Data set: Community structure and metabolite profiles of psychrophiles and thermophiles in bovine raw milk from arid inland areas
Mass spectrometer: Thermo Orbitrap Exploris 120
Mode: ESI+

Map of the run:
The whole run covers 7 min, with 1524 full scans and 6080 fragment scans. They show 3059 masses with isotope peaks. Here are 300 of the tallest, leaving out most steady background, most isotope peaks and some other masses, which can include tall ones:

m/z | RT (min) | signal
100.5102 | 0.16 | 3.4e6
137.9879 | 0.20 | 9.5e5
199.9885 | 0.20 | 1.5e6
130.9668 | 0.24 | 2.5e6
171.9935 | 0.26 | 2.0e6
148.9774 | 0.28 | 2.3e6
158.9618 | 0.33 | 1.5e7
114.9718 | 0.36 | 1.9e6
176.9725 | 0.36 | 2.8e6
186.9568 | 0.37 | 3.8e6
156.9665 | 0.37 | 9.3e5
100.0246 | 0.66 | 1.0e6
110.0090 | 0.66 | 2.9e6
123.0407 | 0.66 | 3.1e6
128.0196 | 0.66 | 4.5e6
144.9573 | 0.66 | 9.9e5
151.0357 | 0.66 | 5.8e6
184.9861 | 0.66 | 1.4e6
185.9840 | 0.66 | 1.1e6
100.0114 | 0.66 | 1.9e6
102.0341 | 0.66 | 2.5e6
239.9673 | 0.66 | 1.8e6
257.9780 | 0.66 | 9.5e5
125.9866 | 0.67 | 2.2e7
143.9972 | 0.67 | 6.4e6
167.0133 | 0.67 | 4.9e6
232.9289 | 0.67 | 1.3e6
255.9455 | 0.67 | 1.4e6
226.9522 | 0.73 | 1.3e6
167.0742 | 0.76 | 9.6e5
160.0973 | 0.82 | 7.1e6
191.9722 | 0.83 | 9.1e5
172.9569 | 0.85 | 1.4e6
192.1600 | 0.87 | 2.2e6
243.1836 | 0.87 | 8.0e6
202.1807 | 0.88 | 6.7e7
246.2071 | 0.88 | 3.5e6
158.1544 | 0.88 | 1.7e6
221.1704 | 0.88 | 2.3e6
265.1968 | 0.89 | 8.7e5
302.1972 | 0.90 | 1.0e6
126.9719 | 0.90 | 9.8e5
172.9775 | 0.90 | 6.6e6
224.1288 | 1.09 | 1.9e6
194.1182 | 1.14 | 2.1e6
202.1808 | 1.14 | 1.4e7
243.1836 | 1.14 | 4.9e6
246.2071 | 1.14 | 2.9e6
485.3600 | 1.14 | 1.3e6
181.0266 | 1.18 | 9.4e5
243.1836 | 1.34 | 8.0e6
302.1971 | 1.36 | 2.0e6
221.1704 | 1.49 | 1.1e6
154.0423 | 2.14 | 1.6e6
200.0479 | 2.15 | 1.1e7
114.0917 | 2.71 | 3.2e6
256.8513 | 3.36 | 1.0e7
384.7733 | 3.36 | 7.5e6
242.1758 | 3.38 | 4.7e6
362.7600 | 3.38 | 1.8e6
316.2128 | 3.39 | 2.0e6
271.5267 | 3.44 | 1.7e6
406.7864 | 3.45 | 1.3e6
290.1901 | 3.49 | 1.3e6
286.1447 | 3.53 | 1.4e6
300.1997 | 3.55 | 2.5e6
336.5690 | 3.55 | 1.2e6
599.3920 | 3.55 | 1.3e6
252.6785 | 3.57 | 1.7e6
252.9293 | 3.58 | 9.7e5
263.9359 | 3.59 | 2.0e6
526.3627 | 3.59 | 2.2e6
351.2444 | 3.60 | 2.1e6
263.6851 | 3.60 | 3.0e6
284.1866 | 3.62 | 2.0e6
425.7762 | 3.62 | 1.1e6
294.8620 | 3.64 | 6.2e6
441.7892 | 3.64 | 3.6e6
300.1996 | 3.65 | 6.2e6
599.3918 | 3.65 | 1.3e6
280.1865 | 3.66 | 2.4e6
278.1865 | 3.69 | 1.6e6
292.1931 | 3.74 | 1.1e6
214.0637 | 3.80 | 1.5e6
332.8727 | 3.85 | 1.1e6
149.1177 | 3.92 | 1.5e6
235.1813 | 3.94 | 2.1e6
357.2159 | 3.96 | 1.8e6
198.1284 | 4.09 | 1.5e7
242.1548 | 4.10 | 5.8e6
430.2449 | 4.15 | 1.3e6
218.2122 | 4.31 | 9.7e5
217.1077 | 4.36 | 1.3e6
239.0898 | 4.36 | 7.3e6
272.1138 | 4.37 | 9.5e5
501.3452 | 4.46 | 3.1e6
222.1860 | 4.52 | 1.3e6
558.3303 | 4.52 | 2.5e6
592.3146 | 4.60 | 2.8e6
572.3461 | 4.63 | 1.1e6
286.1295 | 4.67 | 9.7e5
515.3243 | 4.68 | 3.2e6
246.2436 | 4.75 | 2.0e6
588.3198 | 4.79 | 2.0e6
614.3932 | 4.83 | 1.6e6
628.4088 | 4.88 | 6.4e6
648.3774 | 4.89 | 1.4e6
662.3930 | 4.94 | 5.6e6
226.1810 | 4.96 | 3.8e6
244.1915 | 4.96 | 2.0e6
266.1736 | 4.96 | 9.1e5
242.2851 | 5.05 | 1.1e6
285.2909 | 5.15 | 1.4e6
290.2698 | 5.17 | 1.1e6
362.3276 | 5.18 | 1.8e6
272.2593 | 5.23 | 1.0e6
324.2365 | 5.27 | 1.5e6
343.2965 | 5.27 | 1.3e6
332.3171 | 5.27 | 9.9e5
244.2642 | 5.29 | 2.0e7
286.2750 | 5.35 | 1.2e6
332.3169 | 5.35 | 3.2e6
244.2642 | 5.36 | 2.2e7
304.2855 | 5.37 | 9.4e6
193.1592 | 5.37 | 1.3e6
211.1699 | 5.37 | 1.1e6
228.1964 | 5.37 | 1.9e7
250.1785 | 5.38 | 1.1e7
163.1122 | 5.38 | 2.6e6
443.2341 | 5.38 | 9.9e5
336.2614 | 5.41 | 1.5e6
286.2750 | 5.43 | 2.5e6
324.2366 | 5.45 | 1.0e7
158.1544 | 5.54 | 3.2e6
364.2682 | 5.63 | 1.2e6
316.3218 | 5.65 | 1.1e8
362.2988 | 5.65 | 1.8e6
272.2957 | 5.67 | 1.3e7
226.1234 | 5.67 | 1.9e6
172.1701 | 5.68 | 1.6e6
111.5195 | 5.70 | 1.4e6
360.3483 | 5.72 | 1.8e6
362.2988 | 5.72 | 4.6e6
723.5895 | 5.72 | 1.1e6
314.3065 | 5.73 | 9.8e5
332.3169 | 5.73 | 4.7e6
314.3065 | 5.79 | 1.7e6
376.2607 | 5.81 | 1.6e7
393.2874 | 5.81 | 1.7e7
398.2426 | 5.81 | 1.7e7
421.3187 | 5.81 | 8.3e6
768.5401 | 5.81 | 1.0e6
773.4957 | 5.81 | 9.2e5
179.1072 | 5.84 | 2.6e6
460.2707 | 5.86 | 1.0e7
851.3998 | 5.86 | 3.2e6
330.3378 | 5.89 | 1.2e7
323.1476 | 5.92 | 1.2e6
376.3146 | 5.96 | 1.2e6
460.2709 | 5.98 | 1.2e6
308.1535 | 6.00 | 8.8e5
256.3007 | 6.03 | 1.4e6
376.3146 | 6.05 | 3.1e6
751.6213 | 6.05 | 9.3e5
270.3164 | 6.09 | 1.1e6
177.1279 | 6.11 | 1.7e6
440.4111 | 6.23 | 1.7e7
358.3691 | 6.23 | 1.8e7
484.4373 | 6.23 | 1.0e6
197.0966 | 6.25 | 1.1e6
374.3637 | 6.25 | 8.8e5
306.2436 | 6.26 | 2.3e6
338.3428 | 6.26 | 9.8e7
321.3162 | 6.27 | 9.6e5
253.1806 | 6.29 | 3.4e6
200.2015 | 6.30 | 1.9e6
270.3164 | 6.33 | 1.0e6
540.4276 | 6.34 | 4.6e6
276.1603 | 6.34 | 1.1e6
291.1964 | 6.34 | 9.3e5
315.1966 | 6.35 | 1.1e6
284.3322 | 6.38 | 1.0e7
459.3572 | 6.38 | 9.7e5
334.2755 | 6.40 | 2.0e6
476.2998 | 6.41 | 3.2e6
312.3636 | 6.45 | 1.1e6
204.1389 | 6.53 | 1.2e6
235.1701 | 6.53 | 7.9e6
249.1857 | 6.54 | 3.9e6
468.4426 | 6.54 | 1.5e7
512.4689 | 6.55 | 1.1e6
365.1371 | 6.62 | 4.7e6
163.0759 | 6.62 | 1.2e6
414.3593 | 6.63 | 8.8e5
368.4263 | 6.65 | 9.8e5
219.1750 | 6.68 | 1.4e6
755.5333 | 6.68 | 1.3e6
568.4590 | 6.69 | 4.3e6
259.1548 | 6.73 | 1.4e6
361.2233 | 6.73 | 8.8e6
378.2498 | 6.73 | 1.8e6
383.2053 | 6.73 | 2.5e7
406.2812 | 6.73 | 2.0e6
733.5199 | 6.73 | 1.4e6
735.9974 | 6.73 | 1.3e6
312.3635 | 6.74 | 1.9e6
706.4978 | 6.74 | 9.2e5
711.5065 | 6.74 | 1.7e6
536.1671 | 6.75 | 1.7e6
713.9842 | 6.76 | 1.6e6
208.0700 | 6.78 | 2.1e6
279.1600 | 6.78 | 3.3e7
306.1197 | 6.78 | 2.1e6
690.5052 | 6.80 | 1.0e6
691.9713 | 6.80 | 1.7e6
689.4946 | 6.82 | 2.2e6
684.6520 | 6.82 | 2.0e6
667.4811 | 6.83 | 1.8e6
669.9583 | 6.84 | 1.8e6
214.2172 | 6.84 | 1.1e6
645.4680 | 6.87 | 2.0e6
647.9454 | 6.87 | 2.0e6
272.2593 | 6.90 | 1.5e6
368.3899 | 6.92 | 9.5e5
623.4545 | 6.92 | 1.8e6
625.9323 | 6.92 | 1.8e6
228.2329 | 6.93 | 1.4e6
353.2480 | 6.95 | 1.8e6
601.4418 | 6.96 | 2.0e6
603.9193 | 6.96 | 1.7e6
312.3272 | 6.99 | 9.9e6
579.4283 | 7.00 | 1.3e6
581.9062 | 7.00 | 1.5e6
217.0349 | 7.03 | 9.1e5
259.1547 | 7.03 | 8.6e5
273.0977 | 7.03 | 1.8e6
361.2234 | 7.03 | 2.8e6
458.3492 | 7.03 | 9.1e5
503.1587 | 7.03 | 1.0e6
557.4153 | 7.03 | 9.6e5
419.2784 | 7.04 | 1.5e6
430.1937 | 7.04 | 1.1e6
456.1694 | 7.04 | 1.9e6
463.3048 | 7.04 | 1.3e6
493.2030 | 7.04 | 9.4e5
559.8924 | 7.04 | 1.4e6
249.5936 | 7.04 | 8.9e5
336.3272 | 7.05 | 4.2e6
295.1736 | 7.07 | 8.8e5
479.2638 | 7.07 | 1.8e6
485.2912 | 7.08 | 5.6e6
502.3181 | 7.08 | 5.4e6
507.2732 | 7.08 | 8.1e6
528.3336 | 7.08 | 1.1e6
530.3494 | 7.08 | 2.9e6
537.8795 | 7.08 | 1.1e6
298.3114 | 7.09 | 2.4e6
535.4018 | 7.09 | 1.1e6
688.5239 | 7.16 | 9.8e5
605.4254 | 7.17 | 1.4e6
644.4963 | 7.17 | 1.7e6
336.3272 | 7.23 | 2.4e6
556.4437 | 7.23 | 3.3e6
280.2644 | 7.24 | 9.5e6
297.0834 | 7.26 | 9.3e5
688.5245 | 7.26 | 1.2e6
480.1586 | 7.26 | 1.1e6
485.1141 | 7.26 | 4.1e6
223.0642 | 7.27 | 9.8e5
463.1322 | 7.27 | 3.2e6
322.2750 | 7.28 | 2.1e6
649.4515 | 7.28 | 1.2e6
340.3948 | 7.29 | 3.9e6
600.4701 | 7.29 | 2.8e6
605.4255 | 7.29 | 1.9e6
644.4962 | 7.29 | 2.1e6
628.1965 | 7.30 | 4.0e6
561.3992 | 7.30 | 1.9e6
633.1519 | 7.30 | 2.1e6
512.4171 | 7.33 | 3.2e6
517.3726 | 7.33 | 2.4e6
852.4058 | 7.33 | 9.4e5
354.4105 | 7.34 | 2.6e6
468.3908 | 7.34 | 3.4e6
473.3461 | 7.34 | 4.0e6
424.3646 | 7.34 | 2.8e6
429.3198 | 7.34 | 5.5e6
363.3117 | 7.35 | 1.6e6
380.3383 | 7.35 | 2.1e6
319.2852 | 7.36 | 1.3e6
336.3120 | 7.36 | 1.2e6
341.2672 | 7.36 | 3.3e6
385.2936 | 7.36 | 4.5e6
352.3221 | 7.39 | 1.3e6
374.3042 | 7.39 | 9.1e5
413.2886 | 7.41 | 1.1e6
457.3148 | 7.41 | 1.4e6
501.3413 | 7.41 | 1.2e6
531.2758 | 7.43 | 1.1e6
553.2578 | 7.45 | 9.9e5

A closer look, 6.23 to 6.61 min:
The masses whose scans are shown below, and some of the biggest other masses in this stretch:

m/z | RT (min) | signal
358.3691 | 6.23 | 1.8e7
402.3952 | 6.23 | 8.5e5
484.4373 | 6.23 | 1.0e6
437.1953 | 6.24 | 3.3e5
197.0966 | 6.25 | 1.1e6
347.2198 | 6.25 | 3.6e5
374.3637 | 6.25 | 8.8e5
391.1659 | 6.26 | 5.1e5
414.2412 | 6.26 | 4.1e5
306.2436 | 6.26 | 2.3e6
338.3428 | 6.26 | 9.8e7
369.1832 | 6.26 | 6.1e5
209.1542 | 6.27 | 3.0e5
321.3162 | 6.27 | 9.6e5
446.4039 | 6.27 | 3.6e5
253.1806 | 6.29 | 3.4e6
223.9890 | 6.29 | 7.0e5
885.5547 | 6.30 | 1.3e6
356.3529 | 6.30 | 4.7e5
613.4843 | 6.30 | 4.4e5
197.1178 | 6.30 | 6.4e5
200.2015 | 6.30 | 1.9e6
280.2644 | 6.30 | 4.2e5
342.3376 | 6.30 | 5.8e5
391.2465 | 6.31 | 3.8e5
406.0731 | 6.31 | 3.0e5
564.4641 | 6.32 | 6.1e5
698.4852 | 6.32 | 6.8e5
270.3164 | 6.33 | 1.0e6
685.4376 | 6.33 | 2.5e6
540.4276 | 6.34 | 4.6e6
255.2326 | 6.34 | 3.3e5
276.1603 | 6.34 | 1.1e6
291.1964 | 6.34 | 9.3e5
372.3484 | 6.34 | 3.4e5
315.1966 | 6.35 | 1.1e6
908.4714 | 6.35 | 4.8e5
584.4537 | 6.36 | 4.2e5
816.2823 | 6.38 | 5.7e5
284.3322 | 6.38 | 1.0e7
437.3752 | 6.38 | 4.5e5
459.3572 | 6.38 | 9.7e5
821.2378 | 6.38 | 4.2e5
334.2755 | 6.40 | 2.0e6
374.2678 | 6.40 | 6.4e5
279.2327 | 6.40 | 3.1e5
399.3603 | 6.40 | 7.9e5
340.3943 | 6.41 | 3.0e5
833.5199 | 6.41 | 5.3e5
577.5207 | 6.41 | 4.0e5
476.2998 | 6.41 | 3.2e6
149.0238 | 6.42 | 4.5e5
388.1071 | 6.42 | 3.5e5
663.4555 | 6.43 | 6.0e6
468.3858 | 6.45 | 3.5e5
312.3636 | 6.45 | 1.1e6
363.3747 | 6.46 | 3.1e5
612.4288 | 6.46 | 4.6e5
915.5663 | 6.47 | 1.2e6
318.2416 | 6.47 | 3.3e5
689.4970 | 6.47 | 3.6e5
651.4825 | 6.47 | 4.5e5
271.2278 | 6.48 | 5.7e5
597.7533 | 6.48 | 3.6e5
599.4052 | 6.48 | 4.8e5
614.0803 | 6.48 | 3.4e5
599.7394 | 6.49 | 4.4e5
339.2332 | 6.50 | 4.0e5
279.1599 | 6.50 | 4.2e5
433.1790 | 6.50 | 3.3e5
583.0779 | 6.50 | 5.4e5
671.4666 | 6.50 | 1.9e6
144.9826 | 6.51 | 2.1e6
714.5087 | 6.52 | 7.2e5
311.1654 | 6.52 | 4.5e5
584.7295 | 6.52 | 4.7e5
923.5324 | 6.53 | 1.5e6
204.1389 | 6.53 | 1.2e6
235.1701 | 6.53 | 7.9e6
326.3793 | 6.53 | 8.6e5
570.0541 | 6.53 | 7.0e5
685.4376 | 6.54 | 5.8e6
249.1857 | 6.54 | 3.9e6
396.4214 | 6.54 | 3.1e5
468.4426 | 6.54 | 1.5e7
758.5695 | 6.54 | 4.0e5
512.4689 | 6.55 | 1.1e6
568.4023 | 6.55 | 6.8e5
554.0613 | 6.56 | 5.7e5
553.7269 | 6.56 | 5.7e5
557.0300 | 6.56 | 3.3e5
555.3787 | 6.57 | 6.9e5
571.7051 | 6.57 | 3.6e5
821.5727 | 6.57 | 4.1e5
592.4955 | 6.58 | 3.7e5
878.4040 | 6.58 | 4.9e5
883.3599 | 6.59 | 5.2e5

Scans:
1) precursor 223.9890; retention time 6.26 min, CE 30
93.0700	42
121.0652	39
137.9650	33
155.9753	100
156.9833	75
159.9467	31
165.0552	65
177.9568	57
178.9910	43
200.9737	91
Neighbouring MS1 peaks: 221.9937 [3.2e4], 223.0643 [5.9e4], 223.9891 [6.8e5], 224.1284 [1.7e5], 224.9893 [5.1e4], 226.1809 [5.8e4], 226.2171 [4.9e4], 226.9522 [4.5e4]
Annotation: Likely inorganic or metal-containing ion.

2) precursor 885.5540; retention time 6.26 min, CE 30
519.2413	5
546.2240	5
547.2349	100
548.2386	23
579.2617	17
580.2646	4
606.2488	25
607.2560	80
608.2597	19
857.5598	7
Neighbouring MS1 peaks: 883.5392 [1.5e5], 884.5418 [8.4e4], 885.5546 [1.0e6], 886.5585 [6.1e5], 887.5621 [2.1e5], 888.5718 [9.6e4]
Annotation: Ion C55H73N4O6+, likely [M+H]+ of C55H72N4O6; structure open. Likely class: Tetrapyrroles and derivatives.
Fragment ions: 519.2413 C32H31N4O3+; 547.2349 C33H31N4O4+; 579.2617 C34H35N4O5+; 606.2488 C35H34N4O6+•; 607.2560 C35H35N4O6+; 857.5598 C54H73N4O5+ loss of CO

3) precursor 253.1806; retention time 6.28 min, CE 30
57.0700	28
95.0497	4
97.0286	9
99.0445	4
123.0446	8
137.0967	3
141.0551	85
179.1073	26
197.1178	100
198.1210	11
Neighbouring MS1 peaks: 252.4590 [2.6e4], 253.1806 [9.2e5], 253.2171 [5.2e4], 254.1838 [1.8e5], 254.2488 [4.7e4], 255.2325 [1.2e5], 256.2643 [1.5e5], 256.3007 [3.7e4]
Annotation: Ion formula C15H25O3+; adduct and structure open.
Fragment ions: 57.0700 C4H9+; 97.0286 C5H5O2+; 99.0445 C5H7O2+; 123.0446 C7H7O2+; 141.0551 C7H9O3+; 179.1073 C11H15O2+ loss of C4H10O; 197.1178 C11H17O3+ loss of C4H8

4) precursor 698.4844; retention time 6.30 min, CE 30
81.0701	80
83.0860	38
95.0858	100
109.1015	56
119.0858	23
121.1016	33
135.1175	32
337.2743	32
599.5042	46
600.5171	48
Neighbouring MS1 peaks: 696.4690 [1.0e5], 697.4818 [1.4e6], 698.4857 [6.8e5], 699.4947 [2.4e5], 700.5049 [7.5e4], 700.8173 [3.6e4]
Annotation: Tentatively the lipid PA 36:4 (C39H69O8P, [M+H]+). The selected precursor is its M+1 isotope peak.

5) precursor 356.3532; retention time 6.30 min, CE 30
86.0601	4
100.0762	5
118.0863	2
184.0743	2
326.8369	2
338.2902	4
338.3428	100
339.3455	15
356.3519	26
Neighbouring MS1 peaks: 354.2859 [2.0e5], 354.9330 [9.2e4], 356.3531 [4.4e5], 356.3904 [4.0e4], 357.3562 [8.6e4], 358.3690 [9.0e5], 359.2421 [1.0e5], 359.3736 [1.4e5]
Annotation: Ion C22H46NO2+, likely [M+H]+ of C22H45NO2; structure open.
Fragment ions: 100.0762 C5H10NO+; 338.3428 C22H44NO+ loss of H2O; 356.3519 C22H46NO2+ (precursor)

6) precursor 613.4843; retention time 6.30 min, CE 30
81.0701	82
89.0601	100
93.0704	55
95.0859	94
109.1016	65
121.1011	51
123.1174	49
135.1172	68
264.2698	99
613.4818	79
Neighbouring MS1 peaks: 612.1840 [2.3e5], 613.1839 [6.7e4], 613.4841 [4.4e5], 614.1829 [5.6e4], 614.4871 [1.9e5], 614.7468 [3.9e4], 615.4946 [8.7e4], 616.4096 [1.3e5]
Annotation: Ion formula probably C39H65O5+.
Fragment ions: 81.0701 C6H9+; 93.0704 C7H9+; 95.0859 C7H11+; 109.1016 C8H13+; 121.1011 C9H13+; 123.1174 C9H15+; 135.1172 C10H15+; 613.4818 C39H65O5+ (precursor)

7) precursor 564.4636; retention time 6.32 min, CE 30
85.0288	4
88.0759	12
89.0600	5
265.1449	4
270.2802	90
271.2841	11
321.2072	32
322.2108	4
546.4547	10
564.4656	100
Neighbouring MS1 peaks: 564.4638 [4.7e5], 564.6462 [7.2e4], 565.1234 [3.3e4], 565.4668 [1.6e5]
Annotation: Formula only (level 4): C34H61NO5, [M+H]+.
Fragment ions: 85.0288 C4H5O2+; 88.0759 C4H10NO+; 265.1449 C15H21O4+; 270.2802 C17H36NO+; 321.2072 C19H29O4+; 546.4547 C34H60NO4+ loss of H2O; 564.4656 C34H62NO5+ (precursor)

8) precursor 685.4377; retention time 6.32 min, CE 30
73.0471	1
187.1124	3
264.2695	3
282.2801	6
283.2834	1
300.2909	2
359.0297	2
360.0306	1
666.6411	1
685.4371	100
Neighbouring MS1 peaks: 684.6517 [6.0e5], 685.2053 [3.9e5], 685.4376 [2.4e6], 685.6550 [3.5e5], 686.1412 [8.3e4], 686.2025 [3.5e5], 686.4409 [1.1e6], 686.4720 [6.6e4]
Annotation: Ion formula C42H63NaO4P+; adduct and structure open. Another ion of the same compound would help confirm this.

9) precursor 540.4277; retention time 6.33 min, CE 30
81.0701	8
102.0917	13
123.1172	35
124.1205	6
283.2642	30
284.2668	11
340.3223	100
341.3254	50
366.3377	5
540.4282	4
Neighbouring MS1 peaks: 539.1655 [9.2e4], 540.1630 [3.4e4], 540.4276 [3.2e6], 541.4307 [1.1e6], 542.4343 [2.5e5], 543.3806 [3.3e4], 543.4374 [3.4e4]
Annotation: Ion C31H58NO6+, likely [M+H]+ of C31H57NO6; structure open.
Fragment ions: 81.0701 C6H9+; 102.0917 C5H12NO+; 123.1172 C9H15+; 283.2642 C18H35O2+; 340.3223 C21H42NO2+; 366.3377 C23H44NO2+; 540.4282 C31H58NO6+ (precursor)
Candidates for C31H57NO6 [M+H]+, with the chance of each: CCCCCCCCCCCCCCCC(=O)OCCN1C(C)(C)CC(OC(=O)CCC(=O)O)CC1(C)C (in silico), p=23%; not listed, p=77%

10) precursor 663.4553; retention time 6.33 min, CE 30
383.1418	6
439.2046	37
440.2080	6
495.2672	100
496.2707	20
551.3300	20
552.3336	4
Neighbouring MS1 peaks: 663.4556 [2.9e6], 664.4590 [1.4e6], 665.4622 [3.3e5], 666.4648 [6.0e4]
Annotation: Likely Tris(2,4-di-tert-butylphenyl)phosphate, CC(C)(C)c1ccc(OP(=O)(Oc2ccc(C(C)(C)C)cc2C(C)(C)C)Oc2ccc(C(C)(C)C)cc2C(C)(C)C)c(C(C)(C)C)c1 (C42H63O4P, [M+H]+).
Fragment ions: 383.1418 C22H24O4P+; 439.2046 C26H32O4P+; 495.2672 C30H40O4P+; 551.3300 C34H48O4P+
Candidates for C42H63O4P [M+H]+, with the chance of each: Tris(2,4-di-tert-butylphenyl)phosphate, CC(C)(C)c1ccc(OP(=O)(Oc2ccc(C(C)(C)C)cc2C(C)(C)C)Oc2ccc(C(C)(C)C)cc2C(C)(C)C)c(C(C)(C)C)c1, p=83%; not listed, p=17%

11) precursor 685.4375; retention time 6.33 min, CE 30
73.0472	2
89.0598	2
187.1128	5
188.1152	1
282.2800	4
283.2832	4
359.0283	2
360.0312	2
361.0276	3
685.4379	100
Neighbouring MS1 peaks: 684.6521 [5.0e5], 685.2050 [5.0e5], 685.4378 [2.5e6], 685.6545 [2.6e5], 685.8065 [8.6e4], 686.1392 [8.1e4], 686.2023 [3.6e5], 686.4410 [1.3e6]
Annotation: Likely siloxane background ion. A better scan would help confirm this.

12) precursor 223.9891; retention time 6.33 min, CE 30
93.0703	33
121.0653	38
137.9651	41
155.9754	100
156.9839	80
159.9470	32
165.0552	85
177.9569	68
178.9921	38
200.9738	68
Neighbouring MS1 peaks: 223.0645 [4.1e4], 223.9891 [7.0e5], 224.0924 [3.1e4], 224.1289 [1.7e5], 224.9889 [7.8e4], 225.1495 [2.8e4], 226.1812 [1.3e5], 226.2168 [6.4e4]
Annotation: Likely inorganic or metal-containing ion. A better scan would help confirm this.

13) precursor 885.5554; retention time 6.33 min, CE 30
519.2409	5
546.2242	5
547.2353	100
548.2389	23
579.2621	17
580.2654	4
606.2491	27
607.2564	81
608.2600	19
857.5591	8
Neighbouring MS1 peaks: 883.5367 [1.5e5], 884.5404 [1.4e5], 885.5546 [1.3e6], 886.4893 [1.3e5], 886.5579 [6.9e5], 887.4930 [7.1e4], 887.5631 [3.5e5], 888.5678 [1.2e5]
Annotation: Ion C55H73N4O6+, likely [M+H]+ of C55H72N4O6; structure open.
Fragment ions: 519.2409 C32H31N4O3+; 547.2353 C33H31N4O4+; 579.2621 C34H35N4O5+; 606.2491 C35H34N4O6+•; 607.2564 C35H35N4O6+; 857.5591 C54H73N4O5+ loss of CO

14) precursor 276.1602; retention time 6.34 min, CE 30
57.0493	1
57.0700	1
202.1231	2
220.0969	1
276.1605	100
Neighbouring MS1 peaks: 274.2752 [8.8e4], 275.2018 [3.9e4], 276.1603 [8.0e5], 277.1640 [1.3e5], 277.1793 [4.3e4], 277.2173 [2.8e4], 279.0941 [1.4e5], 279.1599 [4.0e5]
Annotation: Ion formula C16H22NO3+; adduct and structure open.
Fragment ions: 57.0700 C4H9+; 202.1231 C13H16NO+ loss of C3H6O2; 220.0969 C12H14NO3+ loss of C4H8; 276.1605 C16H22NO3+ (precursor)

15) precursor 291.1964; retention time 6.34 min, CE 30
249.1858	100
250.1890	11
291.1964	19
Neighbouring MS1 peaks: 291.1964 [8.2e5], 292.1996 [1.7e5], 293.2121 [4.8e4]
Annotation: Ion formula C18H27O3+; adduct and structure open.
Fragment ions: 249.1858 C16H25O2+ loss of C2H2O; 291.1964 C18H27O3+ (precursor)

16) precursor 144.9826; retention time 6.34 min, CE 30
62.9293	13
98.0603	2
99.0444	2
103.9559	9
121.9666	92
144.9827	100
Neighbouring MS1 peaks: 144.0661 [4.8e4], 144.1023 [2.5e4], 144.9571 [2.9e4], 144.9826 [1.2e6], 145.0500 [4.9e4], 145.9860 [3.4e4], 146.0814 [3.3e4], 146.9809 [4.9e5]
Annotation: Likely inorganic or metal-containing ion.

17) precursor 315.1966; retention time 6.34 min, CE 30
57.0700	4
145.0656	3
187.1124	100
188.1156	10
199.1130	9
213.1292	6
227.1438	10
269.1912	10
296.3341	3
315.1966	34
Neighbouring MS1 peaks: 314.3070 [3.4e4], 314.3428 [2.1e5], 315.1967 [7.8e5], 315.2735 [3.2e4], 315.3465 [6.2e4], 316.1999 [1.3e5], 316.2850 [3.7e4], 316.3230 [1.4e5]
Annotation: C20H26O3, seen as [M+H]+. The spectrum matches 1,4a-dimethyl-9-oxo-7-propan-2-yl-3,4,10,10a-tetrahydro-2H-phenanthrene-1-carboxylic acid, CC(C)c1ccc2c(c1)C(=O)CC1C(C)(C(=O)O)CCCC21C (MSI level 2).
Fragment ions: 145.0656 C10H9O+; 187.1124 C13H15O+; 199.1130 C14H15O+; 227.1438 C16H19O+ loss of C4H8O2; 269.1912 C19H25O+ loss of CH2O2; 315.1966 C20H27O3+ (precursor)

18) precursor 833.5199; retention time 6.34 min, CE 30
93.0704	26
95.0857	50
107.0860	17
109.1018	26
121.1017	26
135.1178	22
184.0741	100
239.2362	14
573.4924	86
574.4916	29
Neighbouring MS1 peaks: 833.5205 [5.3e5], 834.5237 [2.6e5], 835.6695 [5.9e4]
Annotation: Fragments with one fitting formula: 121.1017 C9H13+, 109.1018 C8H13+, 107.0860 C8H11+, 95.0857 C7H11+, 93.0704 C7H9+.

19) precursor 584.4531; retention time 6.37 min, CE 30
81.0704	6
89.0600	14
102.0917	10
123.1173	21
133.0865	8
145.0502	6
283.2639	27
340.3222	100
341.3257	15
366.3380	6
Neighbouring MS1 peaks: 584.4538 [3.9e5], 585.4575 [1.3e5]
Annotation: Ion C33H62NO7+, likely [M+H]+ of C33H61NO7; structure open.
Fragment ions: 81.0704 C6H9+; 102.0917 C5H12NO+; 123.1173 C9H15+; 145.0502 C6H9O4+; 283.2639 C18H35O2+; 340.3222 C21H42NO2+; 366.3380 C23H44NO2+
Candidates for C33H61NO7 [M+H]+, with the chance of each: CCCCCCCCCCCCCCCC(=O)OCCN1C(C)(C)CC(OC(=O)CCC(=O)OCCO)CC1(C)C (in silico), p=19%; not listed, p=81%

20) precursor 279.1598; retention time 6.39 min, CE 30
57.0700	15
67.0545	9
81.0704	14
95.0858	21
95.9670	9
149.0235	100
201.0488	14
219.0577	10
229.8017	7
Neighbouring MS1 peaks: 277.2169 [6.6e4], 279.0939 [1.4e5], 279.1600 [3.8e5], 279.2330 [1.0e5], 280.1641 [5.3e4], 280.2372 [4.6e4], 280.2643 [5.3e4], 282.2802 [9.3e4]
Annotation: Likely Dibutyl phthalate, CCCCOC(=O)c1ccccc1C(=O)OCCCC or a close isomer (C16H22O4, [M+H]+).
Fragment ions: 57.0700 C4H9+; 67.0545 C5H7+; 81.0704 C6H9+; 95.0858 C7H11+; 149.0235 C8H5O3+

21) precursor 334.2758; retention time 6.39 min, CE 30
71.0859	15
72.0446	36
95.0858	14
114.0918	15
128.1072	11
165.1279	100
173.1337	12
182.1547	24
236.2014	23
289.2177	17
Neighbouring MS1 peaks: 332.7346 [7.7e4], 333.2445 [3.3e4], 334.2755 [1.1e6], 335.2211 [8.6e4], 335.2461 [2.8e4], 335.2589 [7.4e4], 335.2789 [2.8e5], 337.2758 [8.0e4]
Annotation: Ion formula probably C21H36NO2+.
Fragment ions: 71.0859 C5H11+; 72.0446 C3H6NO+; 95.0858 C7H11+; 114.0918 C6H12NO+; 128.1072 C7H14NO+; 165.1279 C11H17O+; 173.1337 C13H17+; 182.1547 C11H20NO+; 236.2014 C15H26NO+ loss of C6H10O; 289.2177 C19H29O2+ loss of C2H7N

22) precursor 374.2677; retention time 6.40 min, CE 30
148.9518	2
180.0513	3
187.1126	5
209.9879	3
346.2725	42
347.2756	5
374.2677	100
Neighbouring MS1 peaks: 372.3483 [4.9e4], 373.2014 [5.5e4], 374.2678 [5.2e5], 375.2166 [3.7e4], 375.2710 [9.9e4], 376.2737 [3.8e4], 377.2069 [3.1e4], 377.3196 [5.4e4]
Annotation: Tentative formulas, best first: C21H35F3NO+ 0.09. Precursor loses CO to 346.2725.

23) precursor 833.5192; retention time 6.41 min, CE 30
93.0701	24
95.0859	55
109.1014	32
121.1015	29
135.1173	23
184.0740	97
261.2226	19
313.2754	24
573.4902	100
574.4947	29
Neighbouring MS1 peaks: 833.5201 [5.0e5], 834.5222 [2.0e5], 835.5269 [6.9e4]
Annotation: Fragments with one fitting formula: 135.1173 C10H15+, 121.1015 C9H13+, 109.1014 C8H13+, 95.0859 C7H11+, 93.0701 C7H9+.

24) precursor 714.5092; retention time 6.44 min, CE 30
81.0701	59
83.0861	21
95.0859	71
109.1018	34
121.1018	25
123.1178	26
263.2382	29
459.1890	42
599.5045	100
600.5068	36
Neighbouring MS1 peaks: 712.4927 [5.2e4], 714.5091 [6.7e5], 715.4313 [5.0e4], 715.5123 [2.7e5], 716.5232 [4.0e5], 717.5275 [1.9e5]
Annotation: Ion formula probably C39H73NO8P+.
Fragment ions: 81.0701 C6H9+; 83.0861 C6H11+; 95.0859 C7H11+; 109.1018 C8H13+; 121.1018 C9H13+; 123.1178 C9H15+; 263.2382 C18H31O+

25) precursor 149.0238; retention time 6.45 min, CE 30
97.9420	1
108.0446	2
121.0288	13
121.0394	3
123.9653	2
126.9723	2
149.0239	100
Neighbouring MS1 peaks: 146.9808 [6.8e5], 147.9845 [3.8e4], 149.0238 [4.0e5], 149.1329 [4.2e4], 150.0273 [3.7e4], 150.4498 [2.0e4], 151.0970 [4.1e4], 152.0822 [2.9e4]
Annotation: Ion formula probably C8H5O3+.
Fragment ions: 121.0288 C7H5O2+ loss of CO; 149.0239 C8H5O3+ (precursor)

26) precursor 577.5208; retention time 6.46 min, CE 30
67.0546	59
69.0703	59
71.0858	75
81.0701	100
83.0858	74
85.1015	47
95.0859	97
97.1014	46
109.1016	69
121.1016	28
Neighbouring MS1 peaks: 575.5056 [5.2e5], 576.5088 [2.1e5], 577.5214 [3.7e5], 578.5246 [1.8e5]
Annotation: Ion formula C37H69O4+; adduct and structure open.
Fragment ions: 67.0546 C5H7+; 69.0703 C5H9+; 71.0858 C5H11+; 81.0701 C6H9+; 83.0858 C6H11+; 85.1015 C6H13+; 95.0859 C7H11+; 97.1014 C7H13+; 109.1016 C8H13+; 121.1016 C9H13+

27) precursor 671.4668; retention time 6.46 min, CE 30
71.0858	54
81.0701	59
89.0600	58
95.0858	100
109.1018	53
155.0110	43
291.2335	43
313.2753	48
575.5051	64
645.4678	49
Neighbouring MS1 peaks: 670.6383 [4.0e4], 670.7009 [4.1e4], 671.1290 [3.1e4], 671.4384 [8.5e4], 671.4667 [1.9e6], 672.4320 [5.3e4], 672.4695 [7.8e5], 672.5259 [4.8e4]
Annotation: Probably PA 34:3, C37H67O8P, as [M+H]+. A better scan would help confirm this.
Fragment ions: 71.0858 C5H11+; 81.0701 C6H9+; 95.0858 C7H11+; 109.1018 C8H13+; 155.0110 C3H8O5P+; 291.2335 C19H31O2+; 313.2753 C19H37O3+; 575.5051 C37H67O4+ loss of HO4P

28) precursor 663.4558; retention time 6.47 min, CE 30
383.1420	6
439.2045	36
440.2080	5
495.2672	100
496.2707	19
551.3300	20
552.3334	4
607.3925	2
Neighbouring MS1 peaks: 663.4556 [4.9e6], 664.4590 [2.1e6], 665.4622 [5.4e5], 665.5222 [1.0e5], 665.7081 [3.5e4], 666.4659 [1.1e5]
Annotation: Likely Tris(2,4-di-tert-butylphenyl)phosphate, CC(C)(C)c1ccc(OP(=O)(Oc2ccc(C(C)(C)C)cc2C(C)(C)C)Oc2ccc(C(C)(C)C)cc2C(C)(C)C)c(C(C)(C)C)c1 (C42H63O4P, [M+H]+).
Fragment ions: 383.1420 C22H24O4P+; 439.2045 C26H32O4P+; 495.2672 C30H40O4P+; 551.3300 C34H48O4P+
Candidates for C42H63O4P [M+H]+, with the chance of each: Tris(2,4-di-tert-butylphenyl)phosphate, CC(C)(C)c1ccc(OP(=O)(Oc2ccc(C(C)(C)C)cc2C(C)(C)C)Oc2ccc(C(C)(C)C)cc2C(C)(C)C)c(C(C)(C)C)c1, p=83%; not listed, p=17%

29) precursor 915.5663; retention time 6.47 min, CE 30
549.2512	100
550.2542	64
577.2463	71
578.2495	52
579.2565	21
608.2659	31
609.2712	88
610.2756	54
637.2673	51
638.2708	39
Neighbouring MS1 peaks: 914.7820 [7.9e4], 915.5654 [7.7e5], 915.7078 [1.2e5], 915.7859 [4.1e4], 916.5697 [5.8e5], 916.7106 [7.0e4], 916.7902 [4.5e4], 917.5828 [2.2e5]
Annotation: Ion formula probably C56H75N4O7+.
Fragment ions: 549.2512 C33H33N4O4+; 577.2463 C34H33N4O5+; 608.2659 C37H38NO7+; 609.2712 C35H37N4O6+; 637.2673 C36H37N4O7+

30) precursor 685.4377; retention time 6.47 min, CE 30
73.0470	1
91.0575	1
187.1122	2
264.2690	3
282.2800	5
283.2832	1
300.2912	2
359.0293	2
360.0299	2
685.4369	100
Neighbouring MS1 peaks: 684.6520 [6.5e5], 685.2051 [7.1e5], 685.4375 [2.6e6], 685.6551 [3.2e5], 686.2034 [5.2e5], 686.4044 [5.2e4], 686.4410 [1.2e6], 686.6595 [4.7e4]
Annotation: Likely siloxane background ion.

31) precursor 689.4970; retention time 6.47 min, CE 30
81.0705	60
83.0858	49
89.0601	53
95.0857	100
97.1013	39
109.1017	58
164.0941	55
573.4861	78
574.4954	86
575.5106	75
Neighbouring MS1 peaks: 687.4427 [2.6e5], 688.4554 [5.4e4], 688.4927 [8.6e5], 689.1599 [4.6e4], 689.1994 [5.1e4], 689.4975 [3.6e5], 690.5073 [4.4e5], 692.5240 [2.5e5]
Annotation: Probably PA 34:3, C37H67O8P, as [M+NH4]+. The selected precursor is its M+1 isotope peak.

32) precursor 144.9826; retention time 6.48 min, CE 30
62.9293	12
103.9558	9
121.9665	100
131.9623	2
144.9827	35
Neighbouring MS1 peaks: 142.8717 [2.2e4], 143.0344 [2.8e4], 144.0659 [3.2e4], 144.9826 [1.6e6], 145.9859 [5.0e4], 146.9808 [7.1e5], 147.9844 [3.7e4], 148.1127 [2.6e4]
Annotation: Likely inorganic or metal-containing ion.

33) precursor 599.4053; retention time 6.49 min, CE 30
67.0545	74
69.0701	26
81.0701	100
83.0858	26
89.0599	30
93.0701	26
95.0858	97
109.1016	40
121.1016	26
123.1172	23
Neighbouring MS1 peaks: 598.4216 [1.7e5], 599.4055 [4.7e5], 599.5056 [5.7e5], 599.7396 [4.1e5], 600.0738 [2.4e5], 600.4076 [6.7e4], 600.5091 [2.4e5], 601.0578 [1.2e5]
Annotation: Likely multiply charged ion. Another ion of the same compound would help confirm this. The spectrum may be mixed.

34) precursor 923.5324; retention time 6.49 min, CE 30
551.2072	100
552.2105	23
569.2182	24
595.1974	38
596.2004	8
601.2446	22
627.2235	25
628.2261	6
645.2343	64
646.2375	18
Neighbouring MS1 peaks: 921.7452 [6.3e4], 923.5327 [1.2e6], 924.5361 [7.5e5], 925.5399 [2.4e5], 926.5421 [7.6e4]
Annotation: Ion formula probably C55H72N4NaO7+.
Fragment ions: 569.2182 C33H30N4NaO4+; 595.1974 C34H28N4NaO5+; 601.2446 C34H34N4NaO5+; 627.2235 C35H32N4NaO6+; 645.2343 C35H34N4NaO7+

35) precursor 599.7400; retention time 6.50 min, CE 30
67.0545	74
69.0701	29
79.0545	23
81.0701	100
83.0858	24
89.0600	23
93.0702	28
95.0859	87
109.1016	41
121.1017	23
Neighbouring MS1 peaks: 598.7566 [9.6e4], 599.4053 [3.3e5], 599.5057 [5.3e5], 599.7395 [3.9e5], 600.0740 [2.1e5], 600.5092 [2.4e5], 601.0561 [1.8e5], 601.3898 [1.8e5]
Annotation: Fragments with one fitting formula: 121.1017 C9H13+, 109.1016 C8H13+, 95.0859 C7H11+, 93.0702 C7H9+, 89.0600 C4H9O2+, 83.0858 C6H11+, 81.0701 C6H9+, 79.0545 C6H7+, 69.0701 C5H9+, 67.0545 C5H7+. Often a marker: 89.0600 (polyethylene glycol unit); isomers are possible. The spectrum may be mixed.

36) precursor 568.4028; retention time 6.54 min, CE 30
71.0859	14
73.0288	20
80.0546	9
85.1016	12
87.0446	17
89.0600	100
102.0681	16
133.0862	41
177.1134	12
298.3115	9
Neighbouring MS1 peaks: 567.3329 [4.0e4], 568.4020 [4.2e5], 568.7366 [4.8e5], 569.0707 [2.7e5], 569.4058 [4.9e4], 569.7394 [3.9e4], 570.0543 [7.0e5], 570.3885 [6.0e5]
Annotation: Likely multiply charged ion. Another ion of the same compound would help confirm this. The spectrum may be mixed.

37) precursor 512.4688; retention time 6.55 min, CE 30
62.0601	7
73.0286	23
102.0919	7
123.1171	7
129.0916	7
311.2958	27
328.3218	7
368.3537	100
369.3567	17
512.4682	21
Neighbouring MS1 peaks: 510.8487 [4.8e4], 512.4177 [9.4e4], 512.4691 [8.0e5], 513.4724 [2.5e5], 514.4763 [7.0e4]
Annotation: Ion formula C31H62NO4+; adduct and structure open. Likely class: Fatty Acyls.
Fragment ions: 62.0601 C2H8NO+; 73.0286 C3H5O2+; 102.0919 C5H12NO+; 123.1171 C9H15+; 129.0916 C7H13O2+; 311.2958 C20H39O2+; 328.3218 C20H42NO2+; 368.3537 C23H46NO2+; 512.4682 C31H62NO4+ (precursor)

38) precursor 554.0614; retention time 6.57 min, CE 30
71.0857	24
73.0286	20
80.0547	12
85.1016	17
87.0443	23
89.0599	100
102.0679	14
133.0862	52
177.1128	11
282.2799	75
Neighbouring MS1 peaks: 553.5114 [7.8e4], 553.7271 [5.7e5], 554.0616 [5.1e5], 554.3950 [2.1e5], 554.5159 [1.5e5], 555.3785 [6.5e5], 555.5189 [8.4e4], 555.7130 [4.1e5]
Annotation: Fragments with one fitting formula: 133.0862 C6H13O3+, 89.0599 C4H9O2+, 87.0443 C4H7O2+, 85.1016 C6H13+, 73.0286 C3H5O2+, 71.0857 C5H11+. Often a marker: 133.0862 (polyethylene glycol unit), 89.0599 (polyethylene glycol unit); isomers are possible. The spectrum may be mixed.

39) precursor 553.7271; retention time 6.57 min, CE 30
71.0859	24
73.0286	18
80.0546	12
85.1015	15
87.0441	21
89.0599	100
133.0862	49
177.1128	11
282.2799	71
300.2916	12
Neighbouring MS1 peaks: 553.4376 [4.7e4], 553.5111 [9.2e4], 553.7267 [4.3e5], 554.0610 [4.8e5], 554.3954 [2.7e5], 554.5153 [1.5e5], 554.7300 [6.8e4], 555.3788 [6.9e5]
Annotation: Likely multiply charged ion. Another ion of the same compound would help confirm this. The spectrum may be mixed.

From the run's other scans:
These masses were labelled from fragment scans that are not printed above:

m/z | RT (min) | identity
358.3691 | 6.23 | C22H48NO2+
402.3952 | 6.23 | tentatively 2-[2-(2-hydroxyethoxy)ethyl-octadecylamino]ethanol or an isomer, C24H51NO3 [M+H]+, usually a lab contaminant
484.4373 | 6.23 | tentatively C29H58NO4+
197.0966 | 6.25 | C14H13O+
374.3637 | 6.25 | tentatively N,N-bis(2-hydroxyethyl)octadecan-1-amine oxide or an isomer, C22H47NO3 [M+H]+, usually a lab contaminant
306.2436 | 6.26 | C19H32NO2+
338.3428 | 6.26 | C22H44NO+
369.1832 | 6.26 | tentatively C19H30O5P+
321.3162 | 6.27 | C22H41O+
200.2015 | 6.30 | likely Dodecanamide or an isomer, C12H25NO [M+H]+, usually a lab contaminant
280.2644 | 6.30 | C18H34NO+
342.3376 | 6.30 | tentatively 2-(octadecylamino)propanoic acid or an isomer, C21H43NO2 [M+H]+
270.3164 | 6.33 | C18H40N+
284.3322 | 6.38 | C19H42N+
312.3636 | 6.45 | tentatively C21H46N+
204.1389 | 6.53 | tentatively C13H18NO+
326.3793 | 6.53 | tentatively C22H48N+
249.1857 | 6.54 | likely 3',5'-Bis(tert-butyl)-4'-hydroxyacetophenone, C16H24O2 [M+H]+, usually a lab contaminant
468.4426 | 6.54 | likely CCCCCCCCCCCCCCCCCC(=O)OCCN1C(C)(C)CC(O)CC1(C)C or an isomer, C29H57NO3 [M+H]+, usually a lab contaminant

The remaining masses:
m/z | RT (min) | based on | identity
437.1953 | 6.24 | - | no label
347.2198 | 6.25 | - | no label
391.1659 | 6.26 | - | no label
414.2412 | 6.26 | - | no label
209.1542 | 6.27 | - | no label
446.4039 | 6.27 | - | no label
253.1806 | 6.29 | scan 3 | C15H25O3+
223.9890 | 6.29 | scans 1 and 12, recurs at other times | probably an inorganic or metal-containing ion (perhaps background, or a peak's tail)
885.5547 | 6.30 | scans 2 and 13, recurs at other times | probably C55H72N4O6 [M+H]+ (perhaps background, or a peak's tail)
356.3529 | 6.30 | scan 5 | probably C22H45NO2 [M+H]+
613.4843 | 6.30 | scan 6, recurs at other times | tentatively C39H65O5+ (perhaps background, or a peak's tail)
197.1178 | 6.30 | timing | probably an in-source fragment of the molecule that gives 253.1806 (C15H25O3+)
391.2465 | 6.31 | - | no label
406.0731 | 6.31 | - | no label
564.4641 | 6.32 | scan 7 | probably C34H61NO5 [M+H]+
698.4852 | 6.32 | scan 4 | perhaps an isotope peak of C39H70O8P+
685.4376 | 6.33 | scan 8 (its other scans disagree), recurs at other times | probably C42H63NaO4P+ (perhaps background, or a peak's tail)
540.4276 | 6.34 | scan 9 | probably C31H57NO6 [M+H]+
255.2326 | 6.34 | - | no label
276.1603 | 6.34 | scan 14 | C16H22NO3+
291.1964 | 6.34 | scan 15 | C18H27O3+
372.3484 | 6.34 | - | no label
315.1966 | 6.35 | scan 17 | putatively 1,4a-dimethyl-9-oxo-7-propan-2-yl-3,4,10,10a-tetrahydro-2H-phenanthrene-1-carboxylic acid, C20H26O3 [M+H]+
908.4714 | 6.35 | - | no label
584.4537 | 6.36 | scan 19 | probably C33H61NO7 [M+H]+
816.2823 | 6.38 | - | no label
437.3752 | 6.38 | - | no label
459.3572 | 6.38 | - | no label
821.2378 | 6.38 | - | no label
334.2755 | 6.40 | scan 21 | tentatively C21H36NO2+
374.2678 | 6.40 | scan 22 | no label
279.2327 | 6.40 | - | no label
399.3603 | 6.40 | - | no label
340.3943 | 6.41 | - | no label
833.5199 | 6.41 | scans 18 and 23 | no label
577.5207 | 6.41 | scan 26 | C37H69O4+
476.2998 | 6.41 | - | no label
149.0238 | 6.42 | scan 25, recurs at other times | tentatively C8H5O3+ (perhaps background, or a peak's tail)
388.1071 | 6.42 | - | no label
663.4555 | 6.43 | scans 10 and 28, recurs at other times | likely Tris(2,4-di-tert-butylphenyl)phosphate, C42H63O4P [M+H]+, usually a lab contaminant (perhaps background, or a peak's tail)
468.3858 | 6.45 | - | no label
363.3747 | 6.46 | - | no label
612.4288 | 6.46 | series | likely a PEG-type polymer or detergent, one of a series 44.026 Da apart in neutral mass
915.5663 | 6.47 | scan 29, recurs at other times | tentatively C56H75N4O7+ (perhaps background, or a peak's tail)
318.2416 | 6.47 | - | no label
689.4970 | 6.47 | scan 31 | perhaps an isotope peak of C37H71NO8P+
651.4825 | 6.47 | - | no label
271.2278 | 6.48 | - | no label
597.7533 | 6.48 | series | likely a PEG-type polymer or detergent, one of a series 44.026 Da apart in neutral mass
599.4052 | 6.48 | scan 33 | probably a multiply charged ion, in a PEG-type series, so probably a contaminant
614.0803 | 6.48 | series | likely a PEG-type polymer or detergent, one of a series 44.026 Da apart in neutral mass
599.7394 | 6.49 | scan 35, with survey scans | probably an isotope peak of 599.4052
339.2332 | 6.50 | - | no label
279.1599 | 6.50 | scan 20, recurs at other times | likely Dibutyl phthalate or an isomer, C16H22O4 [M+H]+, usually a lab contaminant (perhaps background, or a peak's tail)
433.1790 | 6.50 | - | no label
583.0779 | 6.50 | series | likely a PEG-type polymer or detergent, one of a series 44.026 Da apart in neutral mass
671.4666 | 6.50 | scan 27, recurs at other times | likely PA 34:3, C37H67O8P [M+H]+ (perhaps background, or a peak's tail)
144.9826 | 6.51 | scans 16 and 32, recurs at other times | probably an inorganic or metal-containing ion (perhaps background, or a peak's tail)
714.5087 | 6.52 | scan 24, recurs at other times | tentatively C39H73NO8P+ (perhaps background, or a peak's tail)
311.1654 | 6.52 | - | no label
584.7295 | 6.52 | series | likely a PEG-type polymer or detergent, one of a series 44.026 Da apart in neutral mass
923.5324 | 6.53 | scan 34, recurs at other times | tentatively C55H72N4NaO7+ (perhaps background, or a peak's tail)
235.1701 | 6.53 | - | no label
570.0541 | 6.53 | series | likely a PEG-type polymer or detergent, one of a series 44.026 Da apart in neutral mass
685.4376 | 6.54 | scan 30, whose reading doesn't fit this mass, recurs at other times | no label (perhaps background, or a peak's tail)
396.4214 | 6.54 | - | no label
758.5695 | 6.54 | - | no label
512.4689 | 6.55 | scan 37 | C31H62NO4+
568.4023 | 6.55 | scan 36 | probably a multiply charged ion, in a PEG-type series, so probably a contaminant
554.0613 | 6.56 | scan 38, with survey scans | probably an isotope peak of 553.7269
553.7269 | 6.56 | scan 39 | probably a multiply charged ion, in a PEG-type series, so probably a contaminant
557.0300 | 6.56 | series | likely a PEG-type polymer or detergent, one of a series 44.026 Da apart in neutral mass
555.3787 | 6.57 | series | likely a PEG-type polymer or detergent, one of a series 44.026 Da apart in neutral mass
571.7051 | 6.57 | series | likely a PEG-type polymer or detergent, one of a series 44.026 Da apart in neutral mass
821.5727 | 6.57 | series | likely a PEG-type polymer or detergent, one of a series 44.026 Da apart in neutral mass
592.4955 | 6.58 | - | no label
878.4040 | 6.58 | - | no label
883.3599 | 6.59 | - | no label